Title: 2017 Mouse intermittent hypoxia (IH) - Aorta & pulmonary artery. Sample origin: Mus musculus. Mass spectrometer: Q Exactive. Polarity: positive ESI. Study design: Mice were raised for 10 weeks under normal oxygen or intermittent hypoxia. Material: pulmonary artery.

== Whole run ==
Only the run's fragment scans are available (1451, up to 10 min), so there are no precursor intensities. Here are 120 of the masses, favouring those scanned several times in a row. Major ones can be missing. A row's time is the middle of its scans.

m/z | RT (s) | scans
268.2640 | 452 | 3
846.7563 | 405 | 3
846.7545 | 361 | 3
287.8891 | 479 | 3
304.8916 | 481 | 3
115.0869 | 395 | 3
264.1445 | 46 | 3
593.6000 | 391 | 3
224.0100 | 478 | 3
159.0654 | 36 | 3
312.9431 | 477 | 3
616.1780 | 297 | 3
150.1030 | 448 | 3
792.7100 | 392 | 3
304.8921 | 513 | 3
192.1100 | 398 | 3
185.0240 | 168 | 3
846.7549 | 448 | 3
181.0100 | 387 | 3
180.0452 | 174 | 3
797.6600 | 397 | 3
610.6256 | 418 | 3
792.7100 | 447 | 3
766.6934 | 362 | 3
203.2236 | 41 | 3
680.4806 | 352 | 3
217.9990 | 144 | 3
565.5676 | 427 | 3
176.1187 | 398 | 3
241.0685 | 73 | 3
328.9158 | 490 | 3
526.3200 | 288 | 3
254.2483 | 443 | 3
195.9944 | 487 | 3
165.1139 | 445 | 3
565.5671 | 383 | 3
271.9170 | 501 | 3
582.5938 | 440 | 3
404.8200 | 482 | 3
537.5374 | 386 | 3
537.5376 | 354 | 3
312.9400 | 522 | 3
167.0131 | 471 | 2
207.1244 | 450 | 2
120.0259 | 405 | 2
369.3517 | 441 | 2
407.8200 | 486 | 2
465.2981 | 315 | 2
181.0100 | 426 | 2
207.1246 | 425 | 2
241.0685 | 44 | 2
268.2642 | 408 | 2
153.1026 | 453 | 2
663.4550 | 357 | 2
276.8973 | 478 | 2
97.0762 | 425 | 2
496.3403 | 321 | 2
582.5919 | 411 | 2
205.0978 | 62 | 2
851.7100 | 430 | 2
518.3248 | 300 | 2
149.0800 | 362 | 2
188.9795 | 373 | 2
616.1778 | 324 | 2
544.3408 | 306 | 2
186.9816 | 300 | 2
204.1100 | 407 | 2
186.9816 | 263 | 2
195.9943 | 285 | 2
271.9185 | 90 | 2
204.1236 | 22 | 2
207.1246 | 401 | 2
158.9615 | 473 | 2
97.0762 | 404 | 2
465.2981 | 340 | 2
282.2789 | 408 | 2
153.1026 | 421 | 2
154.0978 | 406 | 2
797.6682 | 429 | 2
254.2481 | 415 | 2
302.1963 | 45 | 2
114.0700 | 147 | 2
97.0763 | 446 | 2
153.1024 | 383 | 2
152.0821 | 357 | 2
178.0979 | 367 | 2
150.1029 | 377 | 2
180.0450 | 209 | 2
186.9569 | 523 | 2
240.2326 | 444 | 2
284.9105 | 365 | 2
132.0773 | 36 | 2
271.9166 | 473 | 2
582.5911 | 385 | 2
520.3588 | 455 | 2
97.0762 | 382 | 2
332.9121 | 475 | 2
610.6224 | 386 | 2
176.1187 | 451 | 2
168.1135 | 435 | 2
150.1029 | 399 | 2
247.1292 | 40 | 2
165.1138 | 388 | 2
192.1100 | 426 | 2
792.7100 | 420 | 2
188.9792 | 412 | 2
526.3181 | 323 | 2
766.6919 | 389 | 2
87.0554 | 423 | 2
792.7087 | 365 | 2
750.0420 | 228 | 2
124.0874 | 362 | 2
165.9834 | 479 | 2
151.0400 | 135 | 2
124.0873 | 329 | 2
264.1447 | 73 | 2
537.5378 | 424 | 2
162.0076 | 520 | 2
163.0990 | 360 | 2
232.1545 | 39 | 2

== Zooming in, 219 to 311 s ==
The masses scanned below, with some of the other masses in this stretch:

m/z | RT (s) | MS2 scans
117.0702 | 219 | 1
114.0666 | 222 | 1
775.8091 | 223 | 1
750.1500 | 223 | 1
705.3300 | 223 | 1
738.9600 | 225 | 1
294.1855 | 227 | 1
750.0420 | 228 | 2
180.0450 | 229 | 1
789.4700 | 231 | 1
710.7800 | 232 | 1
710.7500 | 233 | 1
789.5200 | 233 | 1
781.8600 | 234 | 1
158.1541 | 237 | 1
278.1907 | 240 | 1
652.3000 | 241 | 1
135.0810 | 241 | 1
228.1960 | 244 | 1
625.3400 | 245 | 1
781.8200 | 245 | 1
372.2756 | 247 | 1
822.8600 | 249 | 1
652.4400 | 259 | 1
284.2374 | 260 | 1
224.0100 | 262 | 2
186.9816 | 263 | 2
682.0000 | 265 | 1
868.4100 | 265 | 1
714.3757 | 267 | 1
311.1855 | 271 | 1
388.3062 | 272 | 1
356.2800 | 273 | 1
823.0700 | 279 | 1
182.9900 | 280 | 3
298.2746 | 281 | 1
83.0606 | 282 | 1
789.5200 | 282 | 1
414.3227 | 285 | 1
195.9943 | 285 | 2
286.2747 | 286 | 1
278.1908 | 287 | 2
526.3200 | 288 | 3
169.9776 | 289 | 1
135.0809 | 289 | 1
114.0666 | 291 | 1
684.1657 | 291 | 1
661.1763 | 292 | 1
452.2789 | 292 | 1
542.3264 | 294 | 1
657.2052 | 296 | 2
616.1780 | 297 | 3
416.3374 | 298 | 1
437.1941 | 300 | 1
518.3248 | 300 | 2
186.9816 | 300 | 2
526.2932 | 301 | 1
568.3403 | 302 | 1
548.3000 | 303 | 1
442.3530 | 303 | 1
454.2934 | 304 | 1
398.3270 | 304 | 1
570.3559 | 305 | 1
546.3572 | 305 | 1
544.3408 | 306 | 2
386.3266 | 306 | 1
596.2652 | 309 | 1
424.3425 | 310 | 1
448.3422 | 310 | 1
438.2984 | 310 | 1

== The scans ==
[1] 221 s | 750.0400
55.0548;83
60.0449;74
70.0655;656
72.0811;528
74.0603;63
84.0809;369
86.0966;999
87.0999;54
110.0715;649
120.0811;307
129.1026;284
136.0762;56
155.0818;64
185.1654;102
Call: Fragments with one fitting formula: 110.0715 C5H8N3+, 86.0966 C5H12N+, 84.0809 C5H10N+, 72.0811 C4H10N+, 70.0655 C4H8N+.

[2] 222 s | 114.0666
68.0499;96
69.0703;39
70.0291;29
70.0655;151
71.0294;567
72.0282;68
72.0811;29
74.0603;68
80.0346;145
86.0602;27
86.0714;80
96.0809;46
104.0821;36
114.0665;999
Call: Losses from the precursor: CO to 86.0714. Ion formula probably C4H8N3O+. A better scan would help confirm this.

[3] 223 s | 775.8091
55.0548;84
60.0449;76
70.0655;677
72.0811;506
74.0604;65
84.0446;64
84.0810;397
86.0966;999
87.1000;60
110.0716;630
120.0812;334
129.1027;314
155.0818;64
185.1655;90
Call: Fragments with one fitting formula: 110.0716 C5H8N3+, 86.0966 C5H12N+, 84.0810 C5H10N+, 72.0811 C4H10N+, 70.0655 C4H8N+.

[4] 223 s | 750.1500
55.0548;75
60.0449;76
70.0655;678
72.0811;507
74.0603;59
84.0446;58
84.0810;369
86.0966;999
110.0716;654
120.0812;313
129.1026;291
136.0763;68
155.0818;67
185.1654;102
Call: Fragments with one fitting formula: 110.0716 C5H8N3+, 86.0966 C5H12N+, 84.0810 C5H10N+, 72.0811 C4H10N+, 70.0655 C4H8N+.

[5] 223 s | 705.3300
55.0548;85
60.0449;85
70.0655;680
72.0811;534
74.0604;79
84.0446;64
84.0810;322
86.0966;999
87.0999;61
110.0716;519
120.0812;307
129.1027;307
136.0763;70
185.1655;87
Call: Fragments with one fitting formula: 110.0716 C5H8N3+, 86.0966 C5H12N+, 84.0810 C5H10N+, 72.0811 C4H10N+, 70.0655 C4H8N+.

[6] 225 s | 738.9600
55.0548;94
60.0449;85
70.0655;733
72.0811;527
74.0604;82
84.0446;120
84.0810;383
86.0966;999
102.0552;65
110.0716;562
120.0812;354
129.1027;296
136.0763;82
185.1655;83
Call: Fragments with one fitting formula: 110.0716 C5H8N3+, 86.0966 C5H12N+, 84.0810 C5H10N+, 72.0811 C4H10N+, 70.0655 C4H8N+.

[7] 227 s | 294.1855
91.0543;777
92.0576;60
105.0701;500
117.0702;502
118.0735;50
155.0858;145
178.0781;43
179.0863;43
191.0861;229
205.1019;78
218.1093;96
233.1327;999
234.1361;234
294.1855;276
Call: Ion formula C20H24NO+; adduct and structure open. Class: Dibenzocycloheptenes.

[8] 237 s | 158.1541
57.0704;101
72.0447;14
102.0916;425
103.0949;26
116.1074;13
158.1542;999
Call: Likely formula C9H19NO ([M+H]+, ion C9H20NO+).

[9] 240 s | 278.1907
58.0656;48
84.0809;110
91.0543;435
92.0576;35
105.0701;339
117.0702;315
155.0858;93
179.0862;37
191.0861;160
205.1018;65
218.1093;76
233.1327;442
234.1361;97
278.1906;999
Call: Amitriptyline, C20H23N, [M+H]+, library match (level 2). SMILES CN(C)CCC=C1c2ccccc2CCc2ccccc21

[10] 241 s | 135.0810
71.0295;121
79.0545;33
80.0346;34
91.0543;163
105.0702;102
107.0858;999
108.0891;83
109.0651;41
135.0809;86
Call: Likely formula C9H10O ([M+H]+, ion C9H11O+). Class: Benzene and substituted derivatives.
Structure candidates for C9H10O [M+H]+, most likely first:
- 2,4-Dimethylbenzaldehyde, Cc1ccc(C=O)c(C)c1 (0.22)
- 3,4-Dimethylbenzaldehyde, Cc1ccc(C=O)cc1C (0.09)
- 3,5-Dimethylbenzaldehyde, Cc1cc(C)cc(C=O)c1 (0.05)
- 2,3-Dimethylbenzaldehyde, Cc1cccc(C=O)c1C (0.04)
- not listed (0.60)

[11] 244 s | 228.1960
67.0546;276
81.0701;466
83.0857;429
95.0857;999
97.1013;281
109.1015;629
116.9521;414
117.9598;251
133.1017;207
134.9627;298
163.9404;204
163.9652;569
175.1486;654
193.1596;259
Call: Ion formula C13H26NO2+; adduct and structure open.

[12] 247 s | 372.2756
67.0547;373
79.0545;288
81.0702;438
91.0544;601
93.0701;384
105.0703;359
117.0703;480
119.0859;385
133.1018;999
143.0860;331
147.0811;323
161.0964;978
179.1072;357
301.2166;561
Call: Likely formula C20H34O5 ([M+NH4]+, ion C20H38NO5+).
Structure candidates for C20H34O5 [M+NH4]+, most likely first:
- 13,14-dihydro-15-keto-PGF2alpha (LMFA03010027), CCCCCC(=O)CCC1C(O)CC(O)C1CC=CCCCC(=O)O (0.35)
- not listed (0.65)

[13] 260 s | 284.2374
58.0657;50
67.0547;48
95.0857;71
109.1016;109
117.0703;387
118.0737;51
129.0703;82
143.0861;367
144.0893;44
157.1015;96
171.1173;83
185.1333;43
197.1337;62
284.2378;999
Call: Likely formula C20H29N ([M+H]+, ion C20H30N+).
Structure candidates for C20H29N [M+H]+, most likely first:
- CN(C)CCC=C1c2ccccc2CCC2CCCCC12 (0.28)
- not listed (0.72)

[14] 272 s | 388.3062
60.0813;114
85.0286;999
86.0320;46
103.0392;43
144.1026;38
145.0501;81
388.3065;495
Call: [M+H]+ of CAR 14:0;O, C21H41NO5 (rule-based lipid annotation).

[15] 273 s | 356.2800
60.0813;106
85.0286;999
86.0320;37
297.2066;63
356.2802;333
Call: Fragments are those of a acylcarnitine. Mass fits CAR 13:1, C20H37NO4, as [M+H]+.

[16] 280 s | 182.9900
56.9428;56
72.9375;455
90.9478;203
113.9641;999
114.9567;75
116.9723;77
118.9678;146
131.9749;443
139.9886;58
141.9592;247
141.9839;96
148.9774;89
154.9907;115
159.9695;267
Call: Reads as inorganic or metal-containing ion.

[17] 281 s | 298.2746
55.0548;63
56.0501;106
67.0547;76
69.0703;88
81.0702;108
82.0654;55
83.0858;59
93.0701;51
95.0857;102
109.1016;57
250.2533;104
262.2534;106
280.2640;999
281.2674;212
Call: Losses from the precursor: H2O to 280.2640, 2 H2O to 262.2534. A weak lead: SPB 18:2;O2, C18H35NO2, [M+H]+.

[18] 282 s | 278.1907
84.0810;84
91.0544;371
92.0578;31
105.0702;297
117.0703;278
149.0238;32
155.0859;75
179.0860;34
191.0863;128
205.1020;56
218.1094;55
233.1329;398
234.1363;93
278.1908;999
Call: Ion formula C20H24N+; adduct and structure open.

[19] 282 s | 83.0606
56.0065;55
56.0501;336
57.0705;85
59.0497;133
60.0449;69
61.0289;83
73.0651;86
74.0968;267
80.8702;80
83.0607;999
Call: Losses from the precursor: HCN to 56.0501. Tentatively Fomepizole, Cc1cn[nH]c1 (C4H6N2, [M+H]+).

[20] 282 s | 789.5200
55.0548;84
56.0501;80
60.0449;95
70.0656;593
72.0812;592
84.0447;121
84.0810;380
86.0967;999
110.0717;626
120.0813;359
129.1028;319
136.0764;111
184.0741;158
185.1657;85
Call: Fragments with one fitting formula: 110.0717 C5H8N3+, 86.0967 C5H12N+, 84.0810 C5H10N+, 72.0812 C4H10N+, 70.0656 C4H8N+.

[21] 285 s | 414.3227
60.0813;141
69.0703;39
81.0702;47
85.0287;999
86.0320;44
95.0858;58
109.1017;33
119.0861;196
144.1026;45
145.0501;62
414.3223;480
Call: Lipid: CAR 16:1;O (C23H43NO5, [M+H]+).

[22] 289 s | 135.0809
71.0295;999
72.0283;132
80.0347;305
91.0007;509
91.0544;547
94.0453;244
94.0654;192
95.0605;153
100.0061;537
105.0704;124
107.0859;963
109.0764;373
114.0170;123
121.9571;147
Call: Losses from the precursor: CO to 107.0859, CH2O to 105.0704. Ion formula probably C9H11O+. May be an in-source fragment. Much of the strong signal is not assigned to this ion.

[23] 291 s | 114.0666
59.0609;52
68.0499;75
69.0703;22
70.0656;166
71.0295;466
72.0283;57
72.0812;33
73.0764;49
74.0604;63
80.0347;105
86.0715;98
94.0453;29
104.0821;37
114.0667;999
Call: Losses from the precursor: CO to 86.0715. Ion formula probably C4H8N3O+.

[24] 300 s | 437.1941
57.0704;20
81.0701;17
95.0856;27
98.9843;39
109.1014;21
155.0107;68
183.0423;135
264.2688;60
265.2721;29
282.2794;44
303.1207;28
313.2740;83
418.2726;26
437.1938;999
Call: Ion formula probably C24H30NaO6+.

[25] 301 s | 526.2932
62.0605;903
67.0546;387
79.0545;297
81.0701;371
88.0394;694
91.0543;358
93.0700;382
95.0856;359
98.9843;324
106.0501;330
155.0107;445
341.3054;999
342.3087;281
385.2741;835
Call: Losses from the precursor: C2H8NO4P to 385.2741. Ion formula probably C27H45NO7P+.

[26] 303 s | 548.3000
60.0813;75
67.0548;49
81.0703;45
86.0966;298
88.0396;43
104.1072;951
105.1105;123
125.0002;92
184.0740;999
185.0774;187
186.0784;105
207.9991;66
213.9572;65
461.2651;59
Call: Likely formula C26H46NO9P ([M+H]+, ion C26H47NO9P+).

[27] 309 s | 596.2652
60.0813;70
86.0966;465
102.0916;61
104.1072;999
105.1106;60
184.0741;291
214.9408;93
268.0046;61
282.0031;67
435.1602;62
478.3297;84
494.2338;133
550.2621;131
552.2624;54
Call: Losses from the precursor: CH2O2 to 550.2621. Fragments with one fitting formula: 104.1072 C5H14NO+, 102.0916 C5H12NO+, 86.0966 C5H12N+, 60.0813 C3H10N+.

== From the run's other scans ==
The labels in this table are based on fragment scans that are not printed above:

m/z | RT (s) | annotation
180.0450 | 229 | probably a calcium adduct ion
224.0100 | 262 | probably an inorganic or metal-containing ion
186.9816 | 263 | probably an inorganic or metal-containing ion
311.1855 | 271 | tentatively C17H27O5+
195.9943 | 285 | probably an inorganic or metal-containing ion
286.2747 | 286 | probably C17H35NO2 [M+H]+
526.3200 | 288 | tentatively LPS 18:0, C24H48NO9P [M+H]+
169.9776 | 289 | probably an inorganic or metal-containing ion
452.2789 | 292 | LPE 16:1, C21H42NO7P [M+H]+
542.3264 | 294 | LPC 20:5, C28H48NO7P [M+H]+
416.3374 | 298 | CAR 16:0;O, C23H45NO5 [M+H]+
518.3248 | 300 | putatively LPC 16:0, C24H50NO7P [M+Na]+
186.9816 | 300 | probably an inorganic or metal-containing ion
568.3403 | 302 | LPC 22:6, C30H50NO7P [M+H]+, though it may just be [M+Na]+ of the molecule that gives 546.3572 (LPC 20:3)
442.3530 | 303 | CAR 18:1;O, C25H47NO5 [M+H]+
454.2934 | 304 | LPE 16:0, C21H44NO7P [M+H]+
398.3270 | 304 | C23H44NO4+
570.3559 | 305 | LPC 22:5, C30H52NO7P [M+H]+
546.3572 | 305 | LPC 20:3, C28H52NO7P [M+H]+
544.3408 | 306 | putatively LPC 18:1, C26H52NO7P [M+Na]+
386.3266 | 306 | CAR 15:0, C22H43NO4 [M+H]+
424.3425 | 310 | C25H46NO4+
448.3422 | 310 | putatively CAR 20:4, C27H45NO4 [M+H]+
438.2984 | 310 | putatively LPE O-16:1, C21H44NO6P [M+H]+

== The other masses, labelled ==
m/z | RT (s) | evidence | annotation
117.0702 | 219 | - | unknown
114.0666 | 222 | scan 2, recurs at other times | tentatively C4H8N3O+ (perhaps background, or a peak's tail)
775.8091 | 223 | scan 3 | unknown
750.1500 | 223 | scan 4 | unknown
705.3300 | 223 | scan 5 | unknown
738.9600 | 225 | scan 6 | unknown
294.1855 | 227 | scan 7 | C20H24NO+
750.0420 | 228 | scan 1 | unknown
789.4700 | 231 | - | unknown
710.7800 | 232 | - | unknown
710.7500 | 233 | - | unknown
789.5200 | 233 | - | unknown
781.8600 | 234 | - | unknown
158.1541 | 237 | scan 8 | probably C9H19NO [M+H]+
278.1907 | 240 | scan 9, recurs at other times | putatively Amitriptyline, C20H23N [M+H]+ (perhaps background, or a peak's tail)
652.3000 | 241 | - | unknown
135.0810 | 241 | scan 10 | probably C9H10O [M+H]+
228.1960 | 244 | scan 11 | C13H26NO2+
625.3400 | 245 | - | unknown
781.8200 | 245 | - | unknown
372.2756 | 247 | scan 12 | probably C20H34O5 [M+NH4]+
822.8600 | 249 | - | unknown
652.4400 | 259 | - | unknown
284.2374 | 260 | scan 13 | probably C20H29N [M+H]+
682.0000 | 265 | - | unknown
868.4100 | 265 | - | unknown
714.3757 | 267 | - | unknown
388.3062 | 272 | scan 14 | CAR 14:0;O, C21H41NO5 [M+H]+
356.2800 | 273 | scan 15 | CAR 13:1, C20H37NO4 [M+H]+
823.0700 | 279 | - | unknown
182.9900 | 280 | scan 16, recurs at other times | probably an inorganic or metal-containing ion (perhaps background, or a peak's tail)
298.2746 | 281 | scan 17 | tentatively SPB 18:2;O2, C18H35NO2 [M+H]+
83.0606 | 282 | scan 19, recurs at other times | tentatively Fomepizole, C4H6N2 [M+H]+ (perhaps background, or a peak's tail)
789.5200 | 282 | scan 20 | unknown
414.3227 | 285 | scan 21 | CAR 16:1;O, C23H43NO5 [M+H]+
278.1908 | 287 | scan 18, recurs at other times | C20H24N+ (perhaps background, or a peak's tail)
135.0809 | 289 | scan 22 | tentatively C9H11O+ (the spectrum may be mixed)
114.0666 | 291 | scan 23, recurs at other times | tentatively C4H8N3O+ (perhaps background, or a peak's tail)
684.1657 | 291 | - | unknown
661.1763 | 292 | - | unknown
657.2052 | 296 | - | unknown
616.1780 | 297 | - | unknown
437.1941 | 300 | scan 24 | tentatively C24H30NaO6+
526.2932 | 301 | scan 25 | tentatively C27H45NO7P+
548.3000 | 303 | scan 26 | probably C26H46NO9P [M+H]+
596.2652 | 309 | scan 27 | unknown